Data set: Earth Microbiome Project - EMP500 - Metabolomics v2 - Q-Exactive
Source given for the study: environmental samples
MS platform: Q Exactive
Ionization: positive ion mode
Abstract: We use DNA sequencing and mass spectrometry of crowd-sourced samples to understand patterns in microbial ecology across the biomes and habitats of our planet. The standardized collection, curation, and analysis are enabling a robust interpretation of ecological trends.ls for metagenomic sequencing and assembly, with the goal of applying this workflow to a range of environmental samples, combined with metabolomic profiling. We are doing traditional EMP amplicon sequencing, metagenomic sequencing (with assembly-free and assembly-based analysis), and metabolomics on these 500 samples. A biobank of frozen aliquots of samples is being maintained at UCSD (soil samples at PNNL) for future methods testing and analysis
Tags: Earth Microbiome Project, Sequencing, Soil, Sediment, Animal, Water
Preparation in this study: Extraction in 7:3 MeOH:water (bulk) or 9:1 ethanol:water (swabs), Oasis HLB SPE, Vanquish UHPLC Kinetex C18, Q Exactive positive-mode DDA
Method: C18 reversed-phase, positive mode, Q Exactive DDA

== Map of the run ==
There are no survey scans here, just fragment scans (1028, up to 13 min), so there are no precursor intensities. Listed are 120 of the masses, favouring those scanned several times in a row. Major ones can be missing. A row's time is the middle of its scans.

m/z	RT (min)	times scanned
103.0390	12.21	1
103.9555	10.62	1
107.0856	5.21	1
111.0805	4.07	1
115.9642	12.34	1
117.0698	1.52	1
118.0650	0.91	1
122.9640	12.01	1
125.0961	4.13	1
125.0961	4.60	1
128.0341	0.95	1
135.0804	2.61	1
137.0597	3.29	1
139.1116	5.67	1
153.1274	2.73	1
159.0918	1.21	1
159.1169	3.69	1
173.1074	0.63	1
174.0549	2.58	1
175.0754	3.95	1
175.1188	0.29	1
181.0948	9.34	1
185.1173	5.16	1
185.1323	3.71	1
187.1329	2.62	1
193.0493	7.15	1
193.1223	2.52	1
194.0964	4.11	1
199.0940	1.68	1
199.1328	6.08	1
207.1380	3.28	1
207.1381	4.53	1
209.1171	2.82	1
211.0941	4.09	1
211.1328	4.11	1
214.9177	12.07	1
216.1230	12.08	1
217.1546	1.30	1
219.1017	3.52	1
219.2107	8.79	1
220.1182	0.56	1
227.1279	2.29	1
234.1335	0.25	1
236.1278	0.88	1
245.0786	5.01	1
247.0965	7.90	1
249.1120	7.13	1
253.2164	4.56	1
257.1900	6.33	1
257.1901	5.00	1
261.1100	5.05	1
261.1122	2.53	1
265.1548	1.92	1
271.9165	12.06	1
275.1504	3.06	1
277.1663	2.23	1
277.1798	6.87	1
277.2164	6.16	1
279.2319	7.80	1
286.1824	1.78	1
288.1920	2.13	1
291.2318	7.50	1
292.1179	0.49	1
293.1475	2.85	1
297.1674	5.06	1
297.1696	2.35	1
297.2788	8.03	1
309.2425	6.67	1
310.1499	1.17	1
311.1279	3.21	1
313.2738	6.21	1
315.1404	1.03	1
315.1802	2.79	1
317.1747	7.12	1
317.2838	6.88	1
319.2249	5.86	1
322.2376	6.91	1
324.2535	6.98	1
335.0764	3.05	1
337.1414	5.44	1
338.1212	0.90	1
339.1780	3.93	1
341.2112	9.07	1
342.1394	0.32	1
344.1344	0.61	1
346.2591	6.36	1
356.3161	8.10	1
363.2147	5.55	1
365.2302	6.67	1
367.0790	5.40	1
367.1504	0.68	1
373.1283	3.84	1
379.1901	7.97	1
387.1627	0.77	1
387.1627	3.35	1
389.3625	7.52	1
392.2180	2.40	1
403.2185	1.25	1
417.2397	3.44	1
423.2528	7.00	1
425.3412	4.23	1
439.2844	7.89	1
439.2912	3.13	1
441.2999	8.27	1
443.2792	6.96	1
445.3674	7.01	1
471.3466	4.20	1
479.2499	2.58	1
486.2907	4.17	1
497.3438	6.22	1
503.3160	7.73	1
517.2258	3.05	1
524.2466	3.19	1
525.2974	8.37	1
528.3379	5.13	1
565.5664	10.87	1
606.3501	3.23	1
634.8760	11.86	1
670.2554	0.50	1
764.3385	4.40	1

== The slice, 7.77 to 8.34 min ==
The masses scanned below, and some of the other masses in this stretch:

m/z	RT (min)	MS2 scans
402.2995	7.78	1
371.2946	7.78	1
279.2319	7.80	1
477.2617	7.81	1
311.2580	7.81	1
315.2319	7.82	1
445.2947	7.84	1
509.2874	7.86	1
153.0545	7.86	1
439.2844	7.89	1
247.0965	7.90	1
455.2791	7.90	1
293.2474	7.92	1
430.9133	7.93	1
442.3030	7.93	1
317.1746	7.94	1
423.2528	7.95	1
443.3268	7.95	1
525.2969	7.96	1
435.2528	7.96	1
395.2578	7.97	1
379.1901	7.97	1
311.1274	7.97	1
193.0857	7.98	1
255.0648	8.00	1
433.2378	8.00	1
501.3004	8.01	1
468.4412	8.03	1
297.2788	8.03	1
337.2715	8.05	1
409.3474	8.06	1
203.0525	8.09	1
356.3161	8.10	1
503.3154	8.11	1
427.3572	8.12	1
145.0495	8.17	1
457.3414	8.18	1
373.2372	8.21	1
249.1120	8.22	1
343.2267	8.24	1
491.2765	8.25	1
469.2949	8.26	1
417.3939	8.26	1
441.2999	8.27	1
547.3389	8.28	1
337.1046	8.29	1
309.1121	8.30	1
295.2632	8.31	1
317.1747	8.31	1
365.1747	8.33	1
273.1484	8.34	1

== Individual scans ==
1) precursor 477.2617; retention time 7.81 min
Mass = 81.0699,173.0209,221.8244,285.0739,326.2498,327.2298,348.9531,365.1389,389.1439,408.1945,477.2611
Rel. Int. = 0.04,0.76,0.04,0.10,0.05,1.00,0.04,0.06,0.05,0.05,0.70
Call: Tentative composition C28H38NaO5+. This ion alone may not settle the call. (p = 0.66).
Peaks: 81.0699 C6H9+; 173.0209 C8H6NaO3+; 285.0739 C14H14NaO5+; 327.2298 C20H32NaO2+; 477.2611 C28H38NaO5+ precursor

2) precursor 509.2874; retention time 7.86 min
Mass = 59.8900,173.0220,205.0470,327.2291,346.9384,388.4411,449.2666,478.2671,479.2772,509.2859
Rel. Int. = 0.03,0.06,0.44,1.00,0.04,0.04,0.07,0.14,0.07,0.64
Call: Likely formula C29H42O6 ([M+Na]+, ion C29H42NaO6+). (p = 0.97). Likely class: Prenol lipids.
Structure candidates for C29H42O6 [M+Na]+, most likely first: C=CC(C)(CCC=C(C)CCC=C(C)C(O)C(O)C=C(C)C)Oc1ccc(O)cc1CC(=O)OC, p=47%; none of these, p=53%
Peaks: 205.0470 C9H10NaO4+; 327.2291 C20H32NaO2+; 449.2666 C27H38NaO4+ (loss of C2H4O2); 479.2772 C28H40NaO5+ (loss of CH2O); 509.2859 C29H42NaO6+ precursor

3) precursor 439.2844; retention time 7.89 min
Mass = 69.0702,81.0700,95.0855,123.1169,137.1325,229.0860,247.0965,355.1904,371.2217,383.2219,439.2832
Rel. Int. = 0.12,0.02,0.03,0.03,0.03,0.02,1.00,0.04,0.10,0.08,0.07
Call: Likely formula C28H38O4 ([M+H]+, ion C28H39O4+). (p = 0.73).
Peaks: 69.0702 C5H9+; 247.0965 C14H15O4+; 371.2217 C23H31O4+ (loss of C5H8); 383.2219 C24H31O4+ (loss of C4H8); 439.2832 C28H39O4+ precursor

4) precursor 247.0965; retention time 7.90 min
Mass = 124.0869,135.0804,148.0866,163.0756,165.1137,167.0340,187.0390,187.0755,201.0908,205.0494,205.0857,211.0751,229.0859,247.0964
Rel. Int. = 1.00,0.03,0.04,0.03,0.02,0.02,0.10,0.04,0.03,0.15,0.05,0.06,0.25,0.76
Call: Likely formula C14H14O4 ([M+H]+, ion C14H15O4+).

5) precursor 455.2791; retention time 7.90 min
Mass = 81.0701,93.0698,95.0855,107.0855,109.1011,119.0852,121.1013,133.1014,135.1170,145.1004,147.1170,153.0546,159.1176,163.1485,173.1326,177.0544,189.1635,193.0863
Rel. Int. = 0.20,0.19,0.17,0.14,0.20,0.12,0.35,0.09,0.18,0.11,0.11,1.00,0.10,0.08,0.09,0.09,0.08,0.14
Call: Composition C28H39O5+; not identified further. (p = 0.97). Likely class: Prenol lipids.
Peaks: 81.0701 C6H9+; 93.0698 C7H9+; 95.0855 C7H11+; 107.0855 C8H11+; 109.1011 C8H13+; 119.0852 C9H11+; 121.1013 C9H13+; 133.1014 C10H13+; 135.1170 C10H15+; 145.1004 C11H13+; 147.1170 C11H15+; 153.0546 C8H9O3+; 159.1176 C12H15+; 163.1485 C12H19+; 173.1326 C13H17+; 177.0544 C10H9O3+; 189.1635 C14H21+; 193.0863 C11H13O3+

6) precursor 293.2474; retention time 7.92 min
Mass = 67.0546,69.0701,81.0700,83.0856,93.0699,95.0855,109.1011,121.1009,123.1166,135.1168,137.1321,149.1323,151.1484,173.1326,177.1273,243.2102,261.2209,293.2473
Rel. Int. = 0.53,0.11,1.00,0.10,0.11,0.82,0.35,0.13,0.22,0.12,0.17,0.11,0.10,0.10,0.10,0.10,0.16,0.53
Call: Tentatively the lipid FA 18:3 methyl ester (C19H32O2, [M+H]+). (p = 0.59).
Peaks: 67.0546 C5H7+; 69.0701 C5H9+; 81.0700 C6H9+; 83.0856 C6H11+; 93.0699 C7H9+; 95.0855 C7H11+; 109.1011 C8H13+; 121.1009 C9H13+; 123.1166 C9H15+; 135.1168 C10H15+; 137.1321 C10H17+; 149.1323 C11H17+; 151.1484 C11H19+; 177.1273 C12H17O+; 243.2102 C18H27+; 261.2209 C18H29O+ (loss of CH4O); 293.2473 C19H33O2+ precursor

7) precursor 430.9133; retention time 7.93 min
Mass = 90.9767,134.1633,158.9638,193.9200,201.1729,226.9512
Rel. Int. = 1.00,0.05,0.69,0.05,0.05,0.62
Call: Reads as salt cluster ion. (p = 0.84)

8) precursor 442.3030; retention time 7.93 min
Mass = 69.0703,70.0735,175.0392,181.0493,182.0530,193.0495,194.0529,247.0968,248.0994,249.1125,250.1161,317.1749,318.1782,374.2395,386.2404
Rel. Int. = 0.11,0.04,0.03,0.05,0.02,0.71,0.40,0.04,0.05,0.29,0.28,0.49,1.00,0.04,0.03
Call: Tentative composition C28H41O4+. What was isolated is the M+1 isotope of that ion.

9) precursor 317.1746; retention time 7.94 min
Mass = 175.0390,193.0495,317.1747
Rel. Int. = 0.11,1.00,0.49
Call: Composition C19H25O4+; not identified further. (p = 0.99).
Peaks: 175.0390 C10H7O3+; 193.0495 C10H9O4+; 317.1747 C19H25O4+ precursor

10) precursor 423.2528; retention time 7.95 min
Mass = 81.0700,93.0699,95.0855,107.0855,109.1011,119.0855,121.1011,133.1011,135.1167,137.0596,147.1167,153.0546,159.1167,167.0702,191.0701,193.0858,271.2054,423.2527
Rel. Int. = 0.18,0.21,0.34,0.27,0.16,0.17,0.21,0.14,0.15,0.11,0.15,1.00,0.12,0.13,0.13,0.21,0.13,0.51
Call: Tentative composition C27H35O4+. (p = 0.70).
Peaks: 81.0700 C6H9+; 93.0699 C7H9+; 95.0855 C7H11+; 107.0855 C8H11+; 109.1011 C8H13+; 119.0855 C9H11+; 121.1011 C9H13+; 133.1011 C10H13+; 135.1167 C10H15+; 137.0596 C8H9O2+; 147.1167 C11H15+; 153.0546 C8H9O3+; 159.1167 C12H15+; 167.0702 C9H11O3+; 191.0701 C11H11O3+; 193.0858 C11H13O3+; 271.2054 C19H27O+; 423.2527 C27H35O4+ precursor

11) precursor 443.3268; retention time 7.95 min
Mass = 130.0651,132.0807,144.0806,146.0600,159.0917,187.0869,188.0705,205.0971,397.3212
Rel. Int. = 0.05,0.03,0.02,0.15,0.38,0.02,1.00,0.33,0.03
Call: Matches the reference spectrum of C16:0 N-Acyl Tryptophan. Formula C27H42N2O3, ion [M+H]+, structure [nH]1cc(CC(NC(=O)CCCCCCCCCCCCCCC)C(=O)O)c2ccccc12. Branching and double-bond position are not determined by this spectrum. (Carboxylic acids and derivatives).
Peaks: 130.0651 C9H8N+; 132.0807 C9H10N+; 144.0806 C10H10N+; 146.0600 C9H8NO+; 159.0917 C10H11N2+; 187.0869 C11H11N2O+; 188.0705 C11H10NO2+; 205.0971 C11H13N2O2+; 397.3212 C26H41N2O+ (loss of CH2O2)

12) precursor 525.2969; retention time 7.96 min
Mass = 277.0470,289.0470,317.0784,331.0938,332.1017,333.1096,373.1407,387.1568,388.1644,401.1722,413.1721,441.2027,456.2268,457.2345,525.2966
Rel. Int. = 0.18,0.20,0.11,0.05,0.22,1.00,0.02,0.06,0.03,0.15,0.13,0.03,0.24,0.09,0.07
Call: Likely formula C33H42O4 ([M+Na]+, ion C33H42NaO4+). (p = 0.86).
Peaks: 277.0470 C15H10NaO4+; 289.0470 C16H10NaO4+; 317.0784 C18H14NaO4+; 331.0938 C19H16NaO4+; 332.1017 C19H17NaO4+•; 333.1096 C19H18NaO4+; 387.1568 C23H24NaO4+; 401.1722 C24H26NaO4+; 413.1721 C25H26NaO4+; 456.2268 C28H33NaO4+•; 457.2345 C28H34NaO4+ (loss of C5H8); 525.2966 C33H42NaO4+ precursor

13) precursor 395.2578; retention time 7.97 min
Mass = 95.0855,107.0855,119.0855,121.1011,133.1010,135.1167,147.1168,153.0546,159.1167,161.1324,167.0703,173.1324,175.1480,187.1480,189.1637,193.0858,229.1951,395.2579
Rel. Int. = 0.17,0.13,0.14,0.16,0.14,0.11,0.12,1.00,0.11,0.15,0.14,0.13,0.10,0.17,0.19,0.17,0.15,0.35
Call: Composition C26H35O3+; not identified further. (p = 0.99).
Peaks: 95.0855 C7H11+; 107.0855 C8H11+; 119.0855 C9H11+; 121.1011 C9H13+; 133.1010 C10H13+; 135.1167 C10H15+; 147.1168 C11H15+; 153.0546 C8H9O3+; 159.1167 C12H15+; 161.1324 C12H17+; 167.0703 C9H11O3+; 173.1324 C13H17+; 175.1480 C13H19+; 187.1480 C14H19+; 189.1637 C14H21+; 193.0858 C11H13O3+; 229.1951 C17H25+; 395.2579 C26H35O3+ precursor

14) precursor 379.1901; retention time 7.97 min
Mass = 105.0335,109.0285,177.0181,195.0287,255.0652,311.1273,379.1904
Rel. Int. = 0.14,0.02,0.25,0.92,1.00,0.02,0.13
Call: Tentative composition C24H27O4+. (p = 0.51).
Peaks: 105.0335 C7H5O+; 177.0181 C9H5O4+; 255.0652 C15H11O4+; 379.1904 C24H27O4+ precursor

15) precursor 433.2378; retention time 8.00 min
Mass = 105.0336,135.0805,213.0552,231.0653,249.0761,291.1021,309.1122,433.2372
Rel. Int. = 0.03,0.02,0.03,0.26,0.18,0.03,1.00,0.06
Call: Likely formula C28H32O4 ([M+H]+, ion C28H33O4+). (p = 0.89). Likely class: Benzene and substituted derivatives.
Structure candidates for C28H32O4 [M+H]+, most likely first: C=C(C)C(CC=C(C)C)Cc1c(O)c2c(c(C(=O)c3ccccc3)c1O)OC(C)(C)C=C2 (in silico), p=4%; CC(C)=CCCC(C)=CCc1c(O)c2c(c(C(=O)c3ccccc3)c1O)OC(C)(C)C=C2 (in silico), p=4%; CC(C)=CCCC(C)=CCc1c(O)c(C(=O)c2ccccc2)c(O)c2c1OC(C)(C)C=C2 (in silico), p=3%; none of these, p=89%
Peaks: 231.0653 C13H11O4+; 309.1122 C19H17O4+; 433.2372 C28H33O4+ precursor

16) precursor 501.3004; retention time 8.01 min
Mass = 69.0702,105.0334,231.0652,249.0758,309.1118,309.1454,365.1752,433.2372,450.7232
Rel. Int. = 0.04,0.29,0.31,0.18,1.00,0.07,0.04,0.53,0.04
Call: Composition C33H41O4+; not identified further. (p = 0.99).
Peaks: 69.0702 C5H9+; 105.0334 C7H5O+; 231.0652 C13H11O4+; 309.1118 C19H17O4+; 365.1752 C23H25O4+; 433.2372 C28H33O4+ (loss of C5H8)

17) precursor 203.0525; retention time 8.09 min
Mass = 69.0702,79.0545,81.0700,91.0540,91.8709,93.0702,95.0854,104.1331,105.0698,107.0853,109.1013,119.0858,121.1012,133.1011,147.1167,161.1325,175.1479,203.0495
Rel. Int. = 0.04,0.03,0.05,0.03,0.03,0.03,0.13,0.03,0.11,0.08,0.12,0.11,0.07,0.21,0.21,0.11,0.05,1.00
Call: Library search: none. No formula scored well. Fragments with one fitting formula: 105.0698 C8H9+, 91.0540 C7H7+, 79.0545 C6H7+.

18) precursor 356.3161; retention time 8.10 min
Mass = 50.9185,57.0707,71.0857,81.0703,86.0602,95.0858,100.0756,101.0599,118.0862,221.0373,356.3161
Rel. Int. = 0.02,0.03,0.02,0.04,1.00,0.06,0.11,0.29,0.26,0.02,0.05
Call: Likely formula C21H41NO3 ([M+H]+, ion C21H42NO3+). (p = 0.98).
Peaks: 86.0602 C4H8NO+; 95.0858 C7H11+; 100.0756 C5H10NO+; 101.0599 C5H9O2+; 118.0862 C5H12NO2+; 356.3161 C21H42NO3+ precursor

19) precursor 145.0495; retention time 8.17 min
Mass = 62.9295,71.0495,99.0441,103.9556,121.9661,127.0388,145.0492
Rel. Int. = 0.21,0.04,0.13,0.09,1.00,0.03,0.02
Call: Composition C6H9O4+; not identified further. Some main peaks are unassigned, so the spectrum may be mixed.

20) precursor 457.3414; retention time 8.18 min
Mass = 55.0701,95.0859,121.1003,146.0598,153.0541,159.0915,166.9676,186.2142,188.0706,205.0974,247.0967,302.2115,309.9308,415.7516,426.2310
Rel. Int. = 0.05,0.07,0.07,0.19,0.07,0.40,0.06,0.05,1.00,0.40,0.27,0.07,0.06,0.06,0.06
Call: Tentatively 2-(heptadecanoylamino)-3-(1H-indol-3-yl)propanoic acid, CCCCCCCCCCCCCCCCC(=O)NC(Cc1c[nH]c2ccccc12)C(=O)O or a related isomer (C28H44N2O3, [M+H]+). This structure is predicted, not taken from a compound database. (p = 0.78). Likely class: Carboxylic acids and derivatives.
Peaks: 95.0859 C7H11+; 121.1003 C9H13+; 146.0598 C9H8NO+; 153.0541 C8H9O3+; 159.0915 C10H11N2+; 188.0706 C11H10NO2+; 205.0974 C11H13N2O2+; 302.2115 C19H28NO2+

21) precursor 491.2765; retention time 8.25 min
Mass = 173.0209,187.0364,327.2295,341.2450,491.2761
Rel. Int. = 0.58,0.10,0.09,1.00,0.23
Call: Tentative composition C29H40NaO5+. This ion alone may not settle the call. (p = 0.84).
Peaks: 173.0209 C8H6NaO3+; 187.0364 C9H8NaO3+; 327.2295 C20H32NaO2+; 341.2450 C21H34NaO2+; 491.2761 C29H40NaO5+ precursor

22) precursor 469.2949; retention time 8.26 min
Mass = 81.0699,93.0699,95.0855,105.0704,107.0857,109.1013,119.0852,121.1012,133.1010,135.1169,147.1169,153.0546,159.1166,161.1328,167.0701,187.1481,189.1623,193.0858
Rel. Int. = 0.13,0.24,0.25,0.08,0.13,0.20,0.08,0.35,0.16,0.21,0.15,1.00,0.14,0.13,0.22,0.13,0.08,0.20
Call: Tentative composition C29H41O5+. (p = 0.86).
Peaks: 81.0699 C6H9+; 93.0699 C7H9+; 95.0855 C7H11+; 105.0704 C8H9+; 107.0857 C8H11+; 109.1013 C8H13+; 119.0852 C9H11+; 121.1012 C9H13+; 133.1010 C10H13+; 135.1169 C10H15+; 147.1169 C11H15+; 153.0546 C8H9O3+; 159.1166 C12H15+; 161.1328 C12H17+; 167.0701 C9H11O3+; 187.1481 C14H19+; 193.0858 C11H13O3+

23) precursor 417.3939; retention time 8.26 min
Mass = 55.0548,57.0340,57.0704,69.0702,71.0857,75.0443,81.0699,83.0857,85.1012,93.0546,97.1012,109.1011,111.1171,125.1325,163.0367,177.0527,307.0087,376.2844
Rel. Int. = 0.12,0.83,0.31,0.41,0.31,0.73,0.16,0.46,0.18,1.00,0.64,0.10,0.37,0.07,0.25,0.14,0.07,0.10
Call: Likely formula C25H52O4 ([M+H]+, ion C25H53O4+). (p = 0.96).
Structure candidates for C25H52O4 [M+H]+, most likely first: 3-[(2R)-2-hydroxydocosoxy]propane-1,2-diol, CCCCCCCCCCCCCCCCCCCCC(O)COCC(O)CO, p=20%; none of these, p=80%
Peaks: 55.0548 C4H7+; 57.0340 C3H5O+; 57.0704 C4H9+; 69.0702 C5H9+; 71.0857 C5H11+; 75.0443 C3H7O2+; 81.0699 C6H9+; 83.0857 C6H11+; 85.1012 C6H13+; 93.0546 C3H9O3+; 97.1012 C7H13+; 109.1011 C8H13+; 111.1171 C8H15+; 125.1325 C9H17+

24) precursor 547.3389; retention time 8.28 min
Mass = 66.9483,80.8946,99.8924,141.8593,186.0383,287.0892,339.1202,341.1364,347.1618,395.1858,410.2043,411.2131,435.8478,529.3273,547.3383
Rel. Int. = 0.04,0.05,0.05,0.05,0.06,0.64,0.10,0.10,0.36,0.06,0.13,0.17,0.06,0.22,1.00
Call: Likely formula C28H51O8P ([M+H]+, ion C28H52O8P+). (p = 0.79). Likely class: Glycerophospholipids. A better scan would help confirm this.
Peaks: 287.0892 C9H20O8P+; 339.1202 C13H24O8P+; 341.1364 C13H26O8P+; 347.1618 C16H28O6P+; 411.2131 C18H36O8P+; 529.3273 C28H50O7P+ (loss of H2O); 547.3383 C28H52O8P+ precursor

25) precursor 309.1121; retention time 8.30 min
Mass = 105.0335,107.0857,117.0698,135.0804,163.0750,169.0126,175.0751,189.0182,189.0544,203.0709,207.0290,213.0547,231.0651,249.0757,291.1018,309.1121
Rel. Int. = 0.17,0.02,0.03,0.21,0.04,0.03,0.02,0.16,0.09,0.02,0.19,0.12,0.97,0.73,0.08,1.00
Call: Composition C19H17O4+; not identified further. May be an in-source fragment. (p = 0.99).
Peaks: 105.0335 C7H5O+; 135.0804 C9H11O+; 163.0750 C10H11O2+; 189.0544 C11H9O3+; 213.0547 C13H9O3+ (loss of C6H8O); 231.0651 C13H11O4+ (loss of C6H6); 291.1018 C19H15O3+ (loss of H2O); 309.1121 C19H17O4+ precursor

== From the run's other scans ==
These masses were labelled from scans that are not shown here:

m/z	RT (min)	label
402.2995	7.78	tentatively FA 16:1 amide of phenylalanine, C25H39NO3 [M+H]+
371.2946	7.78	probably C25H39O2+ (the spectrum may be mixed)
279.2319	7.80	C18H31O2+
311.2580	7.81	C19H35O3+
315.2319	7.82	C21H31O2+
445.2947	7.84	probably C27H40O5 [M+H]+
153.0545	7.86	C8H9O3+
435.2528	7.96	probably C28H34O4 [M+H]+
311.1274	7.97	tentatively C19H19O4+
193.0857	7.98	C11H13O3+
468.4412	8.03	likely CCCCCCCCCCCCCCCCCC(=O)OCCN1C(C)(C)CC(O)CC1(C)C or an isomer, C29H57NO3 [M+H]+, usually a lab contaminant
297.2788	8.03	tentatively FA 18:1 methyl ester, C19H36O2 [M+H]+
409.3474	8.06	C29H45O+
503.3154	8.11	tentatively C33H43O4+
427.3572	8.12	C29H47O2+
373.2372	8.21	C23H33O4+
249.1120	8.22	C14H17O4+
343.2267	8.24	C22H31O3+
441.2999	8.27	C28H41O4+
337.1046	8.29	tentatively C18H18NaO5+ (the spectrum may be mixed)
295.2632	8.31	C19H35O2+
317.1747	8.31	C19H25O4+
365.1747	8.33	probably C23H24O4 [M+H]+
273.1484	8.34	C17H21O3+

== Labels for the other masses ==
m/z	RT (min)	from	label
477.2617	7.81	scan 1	tentatively C28H38NaO5+
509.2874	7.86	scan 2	probably C29H42O6 [M+Na]+
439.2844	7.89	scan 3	probably C28H38O4 [M+H]+
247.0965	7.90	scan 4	probably C14H14O4 [M+H]+
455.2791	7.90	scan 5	C28H39O5+
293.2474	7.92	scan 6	tentatively FA 18:3 methyl ester, C19H32O2 [M+H]+
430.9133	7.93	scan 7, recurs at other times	probably a salt cluster ion (perhaps background, or a peak's tail)
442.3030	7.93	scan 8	perhaps an isotope peak of C28H41O4+
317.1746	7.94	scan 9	C19H25O4+
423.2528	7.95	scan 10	tentatively C27H35O4+
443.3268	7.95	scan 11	putatively C16:0 N-Acyl Tryptophan or an isomer, C27H42N2O3 [M+H]+
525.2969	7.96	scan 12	probably C33H42O4 [M+Na]+
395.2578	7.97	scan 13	C26H35O3+
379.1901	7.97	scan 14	tentatively C24H27O4+
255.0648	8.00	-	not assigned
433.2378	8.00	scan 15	probably C28H32O4 [M+H]+
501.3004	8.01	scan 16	C33H41O4+
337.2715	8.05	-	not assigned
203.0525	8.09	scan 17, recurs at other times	not assigned (perhaps background, or a peak's tail)
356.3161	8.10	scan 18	probably C21H41NO3 [M+H]+
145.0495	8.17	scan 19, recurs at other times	probably C6H9O4+ (the spectrum may be mixed) (perhaps background, or a peak's tail)
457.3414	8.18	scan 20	tentatively 2-(heptadecanoylamino)-3-(1H-indol-3-yl)propanoic acid or an isomer, C28H44N2O3 [M+H]+
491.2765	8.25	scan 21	tentatively C29H40NaO5+
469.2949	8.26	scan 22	tentatively C29H41O5+
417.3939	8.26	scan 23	probably C25H52O4 [M+H]+
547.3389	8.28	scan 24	probably C28H51O8P [M+H]+
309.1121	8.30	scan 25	C19H17O4+